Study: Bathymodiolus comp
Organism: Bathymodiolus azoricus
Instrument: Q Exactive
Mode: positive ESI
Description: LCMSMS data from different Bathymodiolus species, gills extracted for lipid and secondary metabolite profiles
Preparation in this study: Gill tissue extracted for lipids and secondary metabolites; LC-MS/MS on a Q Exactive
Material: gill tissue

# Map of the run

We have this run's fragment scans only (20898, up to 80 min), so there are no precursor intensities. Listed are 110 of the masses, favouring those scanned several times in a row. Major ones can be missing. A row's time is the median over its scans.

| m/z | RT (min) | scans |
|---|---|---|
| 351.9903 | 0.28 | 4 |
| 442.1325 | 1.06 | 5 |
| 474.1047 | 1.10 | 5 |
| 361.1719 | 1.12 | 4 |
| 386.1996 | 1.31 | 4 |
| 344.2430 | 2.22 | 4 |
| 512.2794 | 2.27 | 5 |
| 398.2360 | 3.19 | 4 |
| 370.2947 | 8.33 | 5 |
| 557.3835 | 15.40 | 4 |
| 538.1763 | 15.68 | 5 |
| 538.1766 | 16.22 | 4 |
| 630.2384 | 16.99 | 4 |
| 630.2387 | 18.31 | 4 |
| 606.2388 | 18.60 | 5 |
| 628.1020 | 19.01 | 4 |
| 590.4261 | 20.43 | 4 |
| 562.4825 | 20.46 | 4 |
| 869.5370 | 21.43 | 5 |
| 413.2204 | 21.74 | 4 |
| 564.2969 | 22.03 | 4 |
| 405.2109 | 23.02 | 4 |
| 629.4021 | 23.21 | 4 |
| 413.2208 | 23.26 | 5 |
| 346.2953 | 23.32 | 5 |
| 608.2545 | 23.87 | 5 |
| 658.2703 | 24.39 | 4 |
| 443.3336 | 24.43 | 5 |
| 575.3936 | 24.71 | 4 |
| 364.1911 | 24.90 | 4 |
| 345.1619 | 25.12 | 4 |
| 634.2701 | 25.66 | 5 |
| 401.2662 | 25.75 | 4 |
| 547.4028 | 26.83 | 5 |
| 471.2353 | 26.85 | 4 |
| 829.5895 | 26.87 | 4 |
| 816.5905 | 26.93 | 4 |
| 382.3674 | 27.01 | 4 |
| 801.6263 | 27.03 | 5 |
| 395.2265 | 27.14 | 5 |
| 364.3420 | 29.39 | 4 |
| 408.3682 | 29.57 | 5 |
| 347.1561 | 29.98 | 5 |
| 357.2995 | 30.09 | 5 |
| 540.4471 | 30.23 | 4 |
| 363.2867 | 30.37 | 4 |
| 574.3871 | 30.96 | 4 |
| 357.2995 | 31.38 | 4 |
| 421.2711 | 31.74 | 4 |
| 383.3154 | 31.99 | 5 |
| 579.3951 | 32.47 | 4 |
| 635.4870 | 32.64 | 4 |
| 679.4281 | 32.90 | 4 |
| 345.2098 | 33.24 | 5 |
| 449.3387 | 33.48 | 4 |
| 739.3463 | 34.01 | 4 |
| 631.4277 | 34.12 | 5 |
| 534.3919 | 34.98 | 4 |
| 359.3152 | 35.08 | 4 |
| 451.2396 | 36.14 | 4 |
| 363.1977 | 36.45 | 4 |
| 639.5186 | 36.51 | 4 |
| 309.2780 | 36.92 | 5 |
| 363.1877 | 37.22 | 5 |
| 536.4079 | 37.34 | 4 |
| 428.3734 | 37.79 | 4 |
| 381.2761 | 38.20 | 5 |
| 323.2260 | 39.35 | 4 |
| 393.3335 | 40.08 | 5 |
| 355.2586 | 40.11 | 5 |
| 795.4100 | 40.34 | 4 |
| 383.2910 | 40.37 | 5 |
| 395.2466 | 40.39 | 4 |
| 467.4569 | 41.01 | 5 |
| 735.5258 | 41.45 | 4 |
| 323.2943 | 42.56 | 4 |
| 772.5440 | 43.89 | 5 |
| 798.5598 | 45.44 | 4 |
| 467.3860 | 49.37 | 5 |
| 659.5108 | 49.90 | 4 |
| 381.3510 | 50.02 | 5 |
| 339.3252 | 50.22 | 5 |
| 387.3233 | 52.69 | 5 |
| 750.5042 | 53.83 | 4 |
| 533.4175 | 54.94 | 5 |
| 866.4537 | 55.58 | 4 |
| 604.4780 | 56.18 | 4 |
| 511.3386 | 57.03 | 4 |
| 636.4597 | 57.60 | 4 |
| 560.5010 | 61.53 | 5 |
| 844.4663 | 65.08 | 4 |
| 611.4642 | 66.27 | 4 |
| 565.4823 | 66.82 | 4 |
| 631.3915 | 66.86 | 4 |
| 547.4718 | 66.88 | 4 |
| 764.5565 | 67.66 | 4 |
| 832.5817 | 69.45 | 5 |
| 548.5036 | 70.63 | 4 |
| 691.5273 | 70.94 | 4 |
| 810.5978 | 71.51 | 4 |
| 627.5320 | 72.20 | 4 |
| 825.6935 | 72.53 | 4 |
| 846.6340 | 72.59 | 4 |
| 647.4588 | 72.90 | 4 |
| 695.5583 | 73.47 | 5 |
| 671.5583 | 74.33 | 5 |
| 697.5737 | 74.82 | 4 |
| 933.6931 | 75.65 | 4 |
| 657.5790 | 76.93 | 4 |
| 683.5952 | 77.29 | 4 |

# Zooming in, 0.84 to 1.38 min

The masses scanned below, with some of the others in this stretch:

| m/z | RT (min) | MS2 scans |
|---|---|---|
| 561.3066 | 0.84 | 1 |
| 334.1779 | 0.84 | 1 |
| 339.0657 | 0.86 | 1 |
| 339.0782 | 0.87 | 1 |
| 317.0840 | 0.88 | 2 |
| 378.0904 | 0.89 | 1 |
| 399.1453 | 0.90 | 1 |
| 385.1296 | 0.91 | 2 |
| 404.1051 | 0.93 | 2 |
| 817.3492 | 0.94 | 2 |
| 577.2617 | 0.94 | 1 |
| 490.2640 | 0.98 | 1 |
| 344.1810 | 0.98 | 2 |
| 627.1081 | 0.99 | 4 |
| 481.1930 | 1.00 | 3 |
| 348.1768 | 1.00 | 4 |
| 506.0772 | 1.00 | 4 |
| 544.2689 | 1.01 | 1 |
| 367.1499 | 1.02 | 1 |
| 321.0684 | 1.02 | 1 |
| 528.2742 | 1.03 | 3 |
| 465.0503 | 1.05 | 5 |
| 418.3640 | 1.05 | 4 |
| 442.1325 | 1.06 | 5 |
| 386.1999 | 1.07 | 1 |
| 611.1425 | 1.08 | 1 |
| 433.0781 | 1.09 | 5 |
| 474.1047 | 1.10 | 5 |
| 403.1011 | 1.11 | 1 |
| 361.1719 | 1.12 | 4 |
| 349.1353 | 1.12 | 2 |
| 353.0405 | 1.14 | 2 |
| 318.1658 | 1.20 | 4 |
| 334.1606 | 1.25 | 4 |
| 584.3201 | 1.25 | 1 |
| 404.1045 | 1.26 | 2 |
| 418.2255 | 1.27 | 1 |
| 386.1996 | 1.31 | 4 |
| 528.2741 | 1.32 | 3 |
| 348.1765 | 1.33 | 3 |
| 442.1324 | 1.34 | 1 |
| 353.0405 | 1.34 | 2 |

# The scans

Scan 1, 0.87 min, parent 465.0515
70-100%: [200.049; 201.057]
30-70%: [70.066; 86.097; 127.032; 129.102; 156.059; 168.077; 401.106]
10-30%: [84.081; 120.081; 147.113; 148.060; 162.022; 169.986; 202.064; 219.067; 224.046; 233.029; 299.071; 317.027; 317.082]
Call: Fragments with one fitting formula: 168.077 C7H10N3O2+, 147.113 C6H15N2O2+, 129.102 C6H13N2O+, 120.081 C8H10N+, 86.097 C5H12N+, 84.081 C5H10N+, 70.066 C4H8N+. No formula scored well. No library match.

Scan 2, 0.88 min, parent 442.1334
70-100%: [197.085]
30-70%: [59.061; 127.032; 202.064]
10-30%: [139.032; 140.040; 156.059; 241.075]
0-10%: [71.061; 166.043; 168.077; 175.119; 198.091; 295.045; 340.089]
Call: Ion formula probably C16H24N7O4S2+. This ion alone may not settle the call.
Peak formulas, by exact mass:
  340.089: C13H18N5O2S2+ loss of C3H6N2O2
  295.045: C10H11N6OS2+ loss of C6H13NO3
  202.064: C7H12N3O2S+
  175.119: C6H15N4O2+
  168.077: C7H10N3O2+
  166.043: C7H8N3S+
  156.059: C6H10N3S+
  140.040: C6H8N2S+•
  139.032: C6H7N2S+
  127.032: C5H7N2S+
  71.061: C3H7N2+
  59.061: C2H7N2+

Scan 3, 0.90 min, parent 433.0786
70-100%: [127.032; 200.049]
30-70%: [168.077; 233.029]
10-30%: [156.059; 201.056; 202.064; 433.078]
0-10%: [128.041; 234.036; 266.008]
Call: Ion C14H21N6O4S3+, likely [M+H]+ of C14H20N6O4S3; structure open.
Peak formulas, by exact mass:
  433.078: C14H21N6O4S3+ precursor
  234.036: C7H12N3O2S2+ loss of C7H9N3O2S
  202.064: C7H12N3O2S+
  200.049: C7H10N3O2S+
  168.077: C7H10N3O2+
  156.059: C6H10N3S+
  127.032: C5H7N2S+
Structure candidates for C14H20N6O4S3 [M+H]+, most likely first:
  Cn1cnc(SSSc2ncn(C)c2CC(N)C(=O)O)c1CC(N)C(=O)O (in silico) (0.19)
  something else (0.81)

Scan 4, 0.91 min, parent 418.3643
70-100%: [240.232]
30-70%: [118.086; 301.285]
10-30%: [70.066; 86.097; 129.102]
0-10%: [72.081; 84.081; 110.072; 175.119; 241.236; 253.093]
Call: Fragments with one fitting formula: 129.102 C6H13N2O+, 118.086 C5H12NO2+, 110.072 C5H8N3+, 86.097 C5H12N+, 84.081 C5H10N+, 72.081 C4H10N+, 70.066 C4H8N+. Formula candidates: C22H48N3O4+ 0.25. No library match.

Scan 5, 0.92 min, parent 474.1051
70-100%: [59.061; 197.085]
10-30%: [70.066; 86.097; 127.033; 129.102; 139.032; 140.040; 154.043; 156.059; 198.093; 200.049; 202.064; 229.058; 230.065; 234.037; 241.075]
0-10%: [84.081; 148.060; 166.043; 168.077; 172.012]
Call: Ion formula probably C16H24N7O4S3+. This ion alone may not settle the call.
Peak formulas, by exact mass:
  241.075: C9H13N4O2S+
  234.037: C7H12N3O2S2+
  230.065: C8H14N4S2+•
  202.064: C7H12N3O2S+
  200.049: C7H10N3O2S+
  198.093: C8H14N4S+•
  168.077: C7H10N3O2+
  166.043: C7H8N3S+
  156.059: C6H10N3S+
  154.043: C6H8N3S+
  148.060: C5H10NO4+
  140.040: C6H8N2S+•
  139.032: C6H7N2S+
  129.102: C6H13N2O+
  127.033: C5H7N2S+
  86.097: C5H12N+
  84.081: C5H10N+
  70.066: C4H8N+
  59.061: C2H7N2+

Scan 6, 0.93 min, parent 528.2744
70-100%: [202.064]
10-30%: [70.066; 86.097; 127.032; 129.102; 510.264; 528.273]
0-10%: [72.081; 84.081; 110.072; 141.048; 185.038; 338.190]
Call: Fragments with one fitting formula: 129.102 C6H13N2O+, 110.072 C5H8N3+, 86.097 C5H12N+, 84.081 C5H10N+, 70.066 C4H8N+. Formula candidates: C25H42N3O7S+ 0.08. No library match.

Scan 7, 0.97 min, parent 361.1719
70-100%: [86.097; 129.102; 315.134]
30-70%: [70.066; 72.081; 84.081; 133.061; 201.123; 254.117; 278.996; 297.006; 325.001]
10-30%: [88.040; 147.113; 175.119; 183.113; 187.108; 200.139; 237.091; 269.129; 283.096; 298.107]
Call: Ion C14H25N4O7+, likely [M+H]+ of C14H24N4O7; structure open.
Peak formulas, by exact mass:
  201.123: C9H17N2O3+ loss of C5H8N2O4
  200.139: C9H18N3O2+ loss of C5H7NO5
  187.108: C8H15N2O3+ loss of C6H10N2O4
  183.113: C9H15N2O2+ loss of C5H10N2O5
  175.119: C6H15N4O2+ loss of C8H10O5
  147.113: C6H15N2O2+
  133.061: C4H9N2O3+
  129.102: C6H13N2O+
  88.040: C3H6NO2+
  86.097: C5H12N+
  84.081: C5H10N+
  72.081: C4H10N+
  70.066: C4H8N+

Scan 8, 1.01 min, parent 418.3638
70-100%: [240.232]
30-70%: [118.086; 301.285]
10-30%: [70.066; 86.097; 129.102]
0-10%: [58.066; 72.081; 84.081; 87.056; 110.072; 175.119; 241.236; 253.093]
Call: Formula candidates: C22H48N3O4+ 0.51. Assuming C22H48N3O4+: peaks explained: 301.285 C17H37N2O2+, 240.232 C15H30NO+, 129.102 C6H13N2O+, 118.086 C5H12NO2+, 110.072 C5H8N3+, 87.056 C3H7N2O+, 86.097 C5H12N+, 84.081 C5H10N+, 72.081 C4H10N+, 70.066 C4H8N+, 58.066 C3H8N+. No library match.

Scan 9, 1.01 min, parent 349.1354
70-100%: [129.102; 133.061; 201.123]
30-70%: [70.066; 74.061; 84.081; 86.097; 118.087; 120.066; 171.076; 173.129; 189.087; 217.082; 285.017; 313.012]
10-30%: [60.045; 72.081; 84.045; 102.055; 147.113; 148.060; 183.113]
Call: Ion C12H21N4O8+, likely [M+H]+ of C12H20N4O8; structure open. Class: Polypeptides.
Peak formulas, by exact mass:
  217.082: C8H13N2O5+ loss of C4H8N2O3
  201.123: C9H17N2O3+ loss of C3H4N2O5
  189.087: C7H13N2O4+ loss of C5H8N2O4
  183.113: C9H15N2O2+ loss of C3H6N2O6
  173.129: C8H17N2O2+ loss of C4H4N2O6
  171.076: C7H11N2O3+ loss of C5H10N2O5
  148.060: C5H10NO4+
  147.113: C6H15N2O2+
  133.061: C4H9N2O3+
  129.102: C6H13N2O+
  120.066: C4H10NO3+
  118.087: C5H12NO2+
  102.055: C4H8NO2+
  86.097: C5H12N+
  84.081: C5H10N+
  84.045: C4H6NO+
  74.061: C3H8NO+
  72.081: C4H10N+
  70.066: C4H8N+
  60.045: C2H6NO+

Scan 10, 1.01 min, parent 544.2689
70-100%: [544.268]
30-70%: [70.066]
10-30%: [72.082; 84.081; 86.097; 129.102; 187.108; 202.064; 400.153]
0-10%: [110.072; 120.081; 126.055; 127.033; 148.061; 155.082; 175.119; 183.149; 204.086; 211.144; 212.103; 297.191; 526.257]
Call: Formula candidates: C25H42N3O8S+ 0.53. Top candidate: [M+H]+ of C25H41N3O8S. Assuming C25H42N3O8S+: peaks explained: 526.257 C25H40N3O7S+, 400.153 C17H26N3O6S+, 297.191 C13H29O7+, 212.103 C9H14N3O3+, 211.144 C11H19N2O2+, 204.086 C8H14NO5+, 202.064 C7H12N3O2S+, 187.108 C8H15N2O3+, 183.149 C10H19N2O+, 155.082 C7H11N2O2+, 148.061 C5H10NO4+, 129.102 C6H13N2O+, 127.033 C5H7N2S+, 126.055 C6H8NO2+, 120.081 C8H10N+, 110.072 C5H8N3+, 86.097 C5H12N+, 84.081 C5H10N+, 72.082 C4H10N+, 70.066 C4H8N+. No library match.

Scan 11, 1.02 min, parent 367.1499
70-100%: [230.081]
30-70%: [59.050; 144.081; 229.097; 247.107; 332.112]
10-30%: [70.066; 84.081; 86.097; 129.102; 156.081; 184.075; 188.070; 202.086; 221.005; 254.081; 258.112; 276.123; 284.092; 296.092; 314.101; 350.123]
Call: Ion C17H23N2O7+, likely [M+H]+ of C17H22N2O7; structure open.
Peak formulas, by exact mass:
  350.123: C17H20NO7+ loss of NH3
  296.092: C17H14NO4+
  284.092: C16H14NO4+
  276.123: C15H18NO4+ loss of C2H5NO3
  258.112: C15H16NO3+ loss of C2H7NO4
  254.081: C15H12NO3+
  247.107: C13H15N2O3+ loss of C4H8O4
  230.081: C13H12NO3+ loss of C4H11NO4
  229.097: C13H13N2O2+ loss of C4H10O5
  202.086: C12H12NO2+ loss of C5H11NO5
  188.070: C11H10NO2+ loss of C6H13NO5
  184.075: C12H10NO+ loss of C5H13NO6
  156.081: C11H10N+
  144.081: C10H10N+
  129.102: C6H13N2O+
  86.097: C5H12N+
  84.081: C5H10N+
  70.066: C4H8N+
  59.050: C3H7O+
Structure candidates for C17H22N2O7 [M+H]+, most likely first:
  Tryptophan 2-C-mannoside, NC(Cc1c(C2OC(CO)C(O)C(O)C2O)[nH]c2ccccc12)C(=O)O (0.16)
  1-beta-D-Glucopyranosyl-L-tryptophan, NC(Cc1cn(C2OC(CO)C(O)C(O)C2O)c2ccccc12)C(=O)O (0.08)
  something else (0.76)

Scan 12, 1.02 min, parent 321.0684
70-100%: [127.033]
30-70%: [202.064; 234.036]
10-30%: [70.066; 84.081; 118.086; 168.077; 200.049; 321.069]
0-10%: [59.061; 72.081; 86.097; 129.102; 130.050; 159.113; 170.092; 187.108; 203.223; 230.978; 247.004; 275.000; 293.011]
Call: Ion C10H17N4O4S2+, likely [M+H]+ of C10H16N4O4S2; structure open.
Peak formulas, by exact mass:
  321.069: C10H17N4O4S2+ precursor
  234.036: C7H12N3O2S2+ loss of C3H5NO2
  202.064: C7H12N3O2S+ loss of C3H5NO2S
  200.049: C7H10N3O2S+ loss of C3H7NO2S
  187.108: C8H15N2O3+ loss of C2H2N2OS2
  170.092: C7H12N3O2+ loss of C3H5NO2S2
  168.077: C7H10N3O2+ loss of C3H7NO2S2
  159.113: C7H15N2O2+ loss of C3H2N2O2S2
  130.050: C5H8NO3+ loss of C5H9N3OS2
  129.102: C6H13N2O+ loss of C4H4N2O3S2
  127.033: C5H7N2S+ loss of C5H10N2O4S
  118.086: C5H12NO2+
  86.097: C5H12N+
  84.081: C5H10N+
  72.081: C4H10N+
  70.066: C4H8N+
  59.061: C2H7N2+
Structure candidates for C10H16N4O4S2 [M+H]+, most likely first:
  Cn1cnc(SSCC(N)C(=O)O)c1CC(N)C(=O)O (in silico) (0.21)
  something else (0.79)

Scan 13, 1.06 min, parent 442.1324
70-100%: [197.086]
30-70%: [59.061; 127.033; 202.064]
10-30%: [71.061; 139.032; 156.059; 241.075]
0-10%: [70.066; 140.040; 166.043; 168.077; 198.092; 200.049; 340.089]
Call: Ion formula probably C16H24N7O4S2+. This ion alone may not settle the call.
Peak formulas, by exact mass:
  241.075: C9H13N4O2S+
  202.064: C7H12N3O2S+
  200.049: C7H10N3O2S+
  168.077: C7H10N3O2+
  166.043: C7H8N3S+
  156.059: C6H10N3S+
  139.032: C6H7N2S+
  127.033: C5H7N2S+
  71.061: C3H7N2+
  70.066: C4H8N+
  59.061: C2H7N2+

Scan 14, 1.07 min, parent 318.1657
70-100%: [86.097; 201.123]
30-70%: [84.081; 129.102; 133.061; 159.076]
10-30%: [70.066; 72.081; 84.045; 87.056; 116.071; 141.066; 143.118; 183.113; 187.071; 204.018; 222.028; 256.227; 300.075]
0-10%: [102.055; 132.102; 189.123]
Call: Ion C13H24N3O6+, likely [M+H]+ of C13H23N3O6; structure open.
Peak formulas, by exact mass:
  201.123: C9H17N2O3+ loss of C4H7NO3
  189.123: C8H17N2O3+ loss of C5H7NO3
  187.071: C7H11N2O4+ loss of C6H13NO2
  183.113: C9H15N2O2+ loss of C4H9NO4
  159.076: C6H11N2O3+ loss of C7H13NO3
  143.118: C7H15N2O+ loss of C6H9NO5
  141.066: C6H9N2O2+ loss of C7H15NO4
  133.061: C4H9N2O3+ loss of C9H15NO3
  132.102: C6H14NO2+ loss of C7H10N2O4
  129.102: C6H13N2O+ loss of C7H11NO5
  116.071: C5H10NO2+
  102.055: C4H8NO2+
  87.056: C3H7N2O+
  86.097: C5H12N+
  84.081: C5H10N+
  84.045: C4H6NO+
  72.081: C4H10N+
  70.066: C4H8N+

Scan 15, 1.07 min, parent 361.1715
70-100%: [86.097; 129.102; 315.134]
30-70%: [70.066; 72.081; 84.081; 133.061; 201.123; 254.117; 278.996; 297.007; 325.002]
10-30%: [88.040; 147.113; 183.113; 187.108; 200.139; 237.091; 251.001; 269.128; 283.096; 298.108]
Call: Ion C14H25N4O7+, likely [M+H]+ of C14H24N4O7; structure open. Class: Polypeptides.
Peak formulas, by exact mass:
  201.123: C9H17N2O3+ loss of C5H8N2O4
  200.139: C9H18N3O2+ loss of C5H7NO5
  187.108: C8H15N2O3+ loss of C6H10N2O4
  183.113: C9H15N2O2+ loss of C5H10N2O5
  147.113: C6H15N2O2+
  133.061: C4H9N2O3+
  129.102: C6H13N2O+
  88.040: C3H6NO2+
  86.097: C5H12N+
  84.081: C5H10N+
  72.081: C4H10N+
  70.066: C4H8N+

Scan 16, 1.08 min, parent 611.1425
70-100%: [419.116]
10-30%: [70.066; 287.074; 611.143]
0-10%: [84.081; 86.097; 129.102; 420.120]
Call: Fragments with one fitting formula: 129.102 C6H13N2O+, 86.097 C5H12N+, 70.066 C4H8N+. No formula scored well. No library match.

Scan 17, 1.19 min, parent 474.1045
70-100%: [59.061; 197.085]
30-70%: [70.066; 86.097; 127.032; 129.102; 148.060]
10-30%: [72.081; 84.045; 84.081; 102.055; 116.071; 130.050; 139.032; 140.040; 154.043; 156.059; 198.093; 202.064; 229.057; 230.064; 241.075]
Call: Ion formula probably C16H24N7O4S3+. This ion alone may not settle the call.
Peak formulas, by exact mass:
  202.064: C7H12N3O2S+
  198.093: C8H14N4S+•
  156.059: C6H10N3S+
  154.043: C6H8N3S+
  148.060: C5H10NO4+
  140.040: C6H8N2S+•
  139.032: C6H7N2S+
  130.050: C5H8NO3+
  129.102: C6H13N2O+
  127.032: C5H7N2S+
  116.071: C5H10NO2+
  102.055: C4H8NO2+
  86.097: C5H12N+
  84.081: C5H10N+
  84.045: C4H6NO+
  72.081: C4H10N+
  70.066: C4H8N+
  59.061: C2H7N2+

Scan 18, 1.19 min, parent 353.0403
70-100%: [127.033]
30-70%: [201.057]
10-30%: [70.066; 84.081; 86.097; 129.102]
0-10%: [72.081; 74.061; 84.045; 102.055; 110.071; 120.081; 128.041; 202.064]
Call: Fragments with one fitting formula: 129.102 C6H13N2O+, 120.081 C8H10N+, 110.071 C5H8N3+, 86.097 C5H12N+, 84.081 C5H10N+, 84.045 C4H6NO+, 70.066 C4H8N+. No formula scored well. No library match.

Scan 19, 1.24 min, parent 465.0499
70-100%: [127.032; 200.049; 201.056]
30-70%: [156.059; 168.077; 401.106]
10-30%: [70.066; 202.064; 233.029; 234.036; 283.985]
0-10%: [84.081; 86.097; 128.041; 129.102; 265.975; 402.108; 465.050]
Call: Fragments with one fitting formula: 168.077 C7H10N3O2+, 129.102 C6H13N2O+, 86.097 C5H12N+, 84.081 C5H10N+, 70.066 C4H8N+. No formula scored well. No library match.

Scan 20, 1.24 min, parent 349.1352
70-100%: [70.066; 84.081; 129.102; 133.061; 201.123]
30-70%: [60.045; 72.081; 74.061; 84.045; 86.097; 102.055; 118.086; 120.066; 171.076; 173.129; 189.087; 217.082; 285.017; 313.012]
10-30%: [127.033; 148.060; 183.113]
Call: Ion C12H21N4O8+, likely [M+H]+ of C12H20N4O8; structure open. Class: Polypeptides.
Peak formulas, by exact mass:
  217.082: C8H13N2O5+ loss of C4H8N2O3
  201.123: C9H17N2O3+ loss of C3H4N2O5
  189.087: C7H13N2O4+ loss of C5H8N2O4
  183.113: C9H15N2O2+ loss of C3H6N2O6
  173.129: C8H17N2O2+ loss of C4H4N2O6
  171.076: C7H11N2O3+ loss of C5H10N2O5
  148.060: C5H10NO4+
  133.061: C4H9N2O3+
  129.102: C6H13N2O+
  120.066: C4H10NO3+
  118.086: C5H12NO2+
  102.055: C4H8NO2+
  86.097: C5H12N+
  84.081: C5H10N+
  84.045: C4H6NO+
  74.061: C3H8NO+
  72.081: C4H10N+
  70.066: C4H8N+
  60.045: C2H6NO+

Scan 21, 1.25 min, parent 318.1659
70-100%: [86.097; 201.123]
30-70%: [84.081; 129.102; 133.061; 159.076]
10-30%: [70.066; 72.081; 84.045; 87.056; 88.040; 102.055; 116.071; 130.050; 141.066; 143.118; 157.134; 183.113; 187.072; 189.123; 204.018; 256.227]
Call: Ion C13H24N3O6+, likely [M+H]+ of C13H23N3O6; structure open.
Peak formulas, by exact mass:
  201.123: C9H17N2O3+ loss of C4H7NO3
  189.123: C8H17N2O3+ loss of C5H7NO3
  187.072: C7H11N2O4+ loss of C6H13NO2
  183.113: C9H15N2O2+ loss of C4H9NO4
  159.076: C6H11N2O3+ loss of C7H13NO3
  157.134: C8H17N2O+ loss of C5H7NO5
  143.118: C7H15N2O+ loss of C6H9NO5
  141.066: C6H9N2O2+ loss of C7H15NO4
  133.061: C4H9N2O3+ loss of C9H15NO3
  130.050: C5H8NO3+ loss of C8H16N2O3
  129.102: C6H13N2O+ loss of C7H11NO5
  116.071: C5H10NO2+
  102.055: C4H8NO2+
  88.040: C3H6NO2+
  87.056: C3H7N2O+
  86.097: C5H12N+
  84.081: C5H10N+
  84.045: C4H6NO+
  72.081: C4H10N+
  70.066: C4H8N+

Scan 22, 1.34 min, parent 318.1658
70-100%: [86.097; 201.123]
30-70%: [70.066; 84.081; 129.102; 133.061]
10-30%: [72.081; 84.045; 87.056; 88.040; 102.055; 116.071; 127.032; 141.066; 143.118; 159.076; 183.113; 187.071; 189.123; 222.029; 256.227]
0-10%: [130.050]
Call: Ion C13H24N3O6+, likely [M+H]+ of C13H23N3O6; structure open.
Peak formulas, by exact mass:
  201.123: C9H17N2O3+ loss of C4H7NO3
  189.123: C8H17N2O3+ loss of C5H7NO3
  187.071: C7H11N2O4+ loss of C6H13NO2
  183.113: C9H15N2O2+ loss of C4H9NO4
  159.076: C6H11N2O3+ loss of C7H13NO3
  143.118: C7H15N2O+ loss of C6H9NO5
  141.066: C6H9N2O2+ loss of C7H15NO4
  133.061: C4H9N2O3+ loss of C9H15NO3
  130.050: C5H8NO3+ loss of C8H16N2O3
  129.102: C6H13N2O+ loss of C7H11NO5
  116.071: C5H10NO2+
  102.055: C4H8NO2+
  88.040: C3H6NO2+
  87.056: C3H7N2O+
  86.097: C5H12N+
  84.081: C5H10N+
  84.045: C4H6NO+
  72.081: C4H10N+
  70.066: C4H8N+

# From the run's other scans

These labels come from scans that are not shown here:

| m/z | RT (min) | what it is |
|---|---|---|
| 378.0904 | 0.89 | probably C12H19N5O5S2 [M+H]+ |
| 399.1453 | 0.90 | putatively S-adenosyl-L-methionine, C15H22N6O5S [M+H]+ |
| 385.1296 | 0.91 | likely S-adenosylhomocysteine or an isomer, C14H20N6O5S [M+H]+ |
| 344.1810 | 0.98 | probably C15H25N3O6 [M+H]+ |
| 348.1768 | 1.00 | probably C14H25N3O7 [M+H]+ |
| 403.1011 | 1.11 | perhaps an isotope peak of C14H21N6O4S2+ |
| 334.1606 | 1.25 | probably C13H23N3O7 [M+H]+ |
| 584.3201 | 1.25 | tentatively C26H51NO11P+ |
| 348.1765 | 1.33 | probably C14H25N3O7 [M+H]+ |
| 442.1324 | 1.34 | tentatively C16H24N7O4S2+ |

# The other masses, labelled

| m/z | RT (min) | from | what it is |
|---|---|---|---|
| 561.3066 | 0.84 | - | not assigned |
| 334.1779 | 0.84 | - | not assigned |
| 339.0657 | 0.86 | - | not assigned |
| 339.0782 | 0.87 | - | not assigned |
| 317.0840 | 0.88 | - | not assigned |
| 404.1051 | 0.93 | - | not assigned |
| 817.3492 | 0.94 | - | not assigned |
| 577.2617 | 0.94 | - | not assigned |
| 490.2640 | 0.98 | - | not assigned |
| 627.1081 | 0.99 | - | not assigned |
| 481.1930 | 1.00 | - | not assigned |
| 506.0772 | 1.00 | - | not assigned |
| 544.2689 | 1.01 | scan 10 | not assigned |
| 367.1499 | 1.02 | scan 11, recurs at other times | probably C17H22N2O7 [M+H]+ (perhaps background, or a peak's tail) |
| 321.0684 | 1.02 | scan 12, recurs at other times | probably C10H16N4O4S2 [M+H]+ (perhaps background, or a peak's tail) |
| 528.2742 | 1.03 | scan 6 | not assigned |
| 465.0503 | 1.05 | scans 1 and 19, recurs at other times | not assigned (perhaps background, or a peak's tail) |
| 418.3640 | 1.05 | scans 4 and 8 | not assigned |
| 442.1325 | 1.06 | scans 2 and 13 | tentatively C16H24N7O4S2+ |
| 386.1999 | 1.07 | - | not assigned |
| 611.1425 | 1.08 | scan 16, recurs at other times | not assigned (perhaps background, or a peak's tail) |
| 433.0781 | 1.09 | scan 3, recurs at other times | probably C14H20N6O4S3 [M+H]+ (perhaps background, or a peak's tail) |
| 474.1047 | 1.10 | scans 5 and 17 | tentatively C16H24N7O4S3+ |
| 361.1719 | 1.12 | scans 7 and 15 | probably C14H24N4O7 [M+H]+ |
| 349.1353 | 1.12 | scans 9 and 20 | probably C12H20N4O8 [M+H]+ |
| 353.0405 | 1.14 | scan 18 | not assigned |
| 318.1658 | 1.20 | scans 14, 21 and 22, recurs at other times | probably C13H23N3O6 [M+H]+ (perhaps background, or a peak's tail) |
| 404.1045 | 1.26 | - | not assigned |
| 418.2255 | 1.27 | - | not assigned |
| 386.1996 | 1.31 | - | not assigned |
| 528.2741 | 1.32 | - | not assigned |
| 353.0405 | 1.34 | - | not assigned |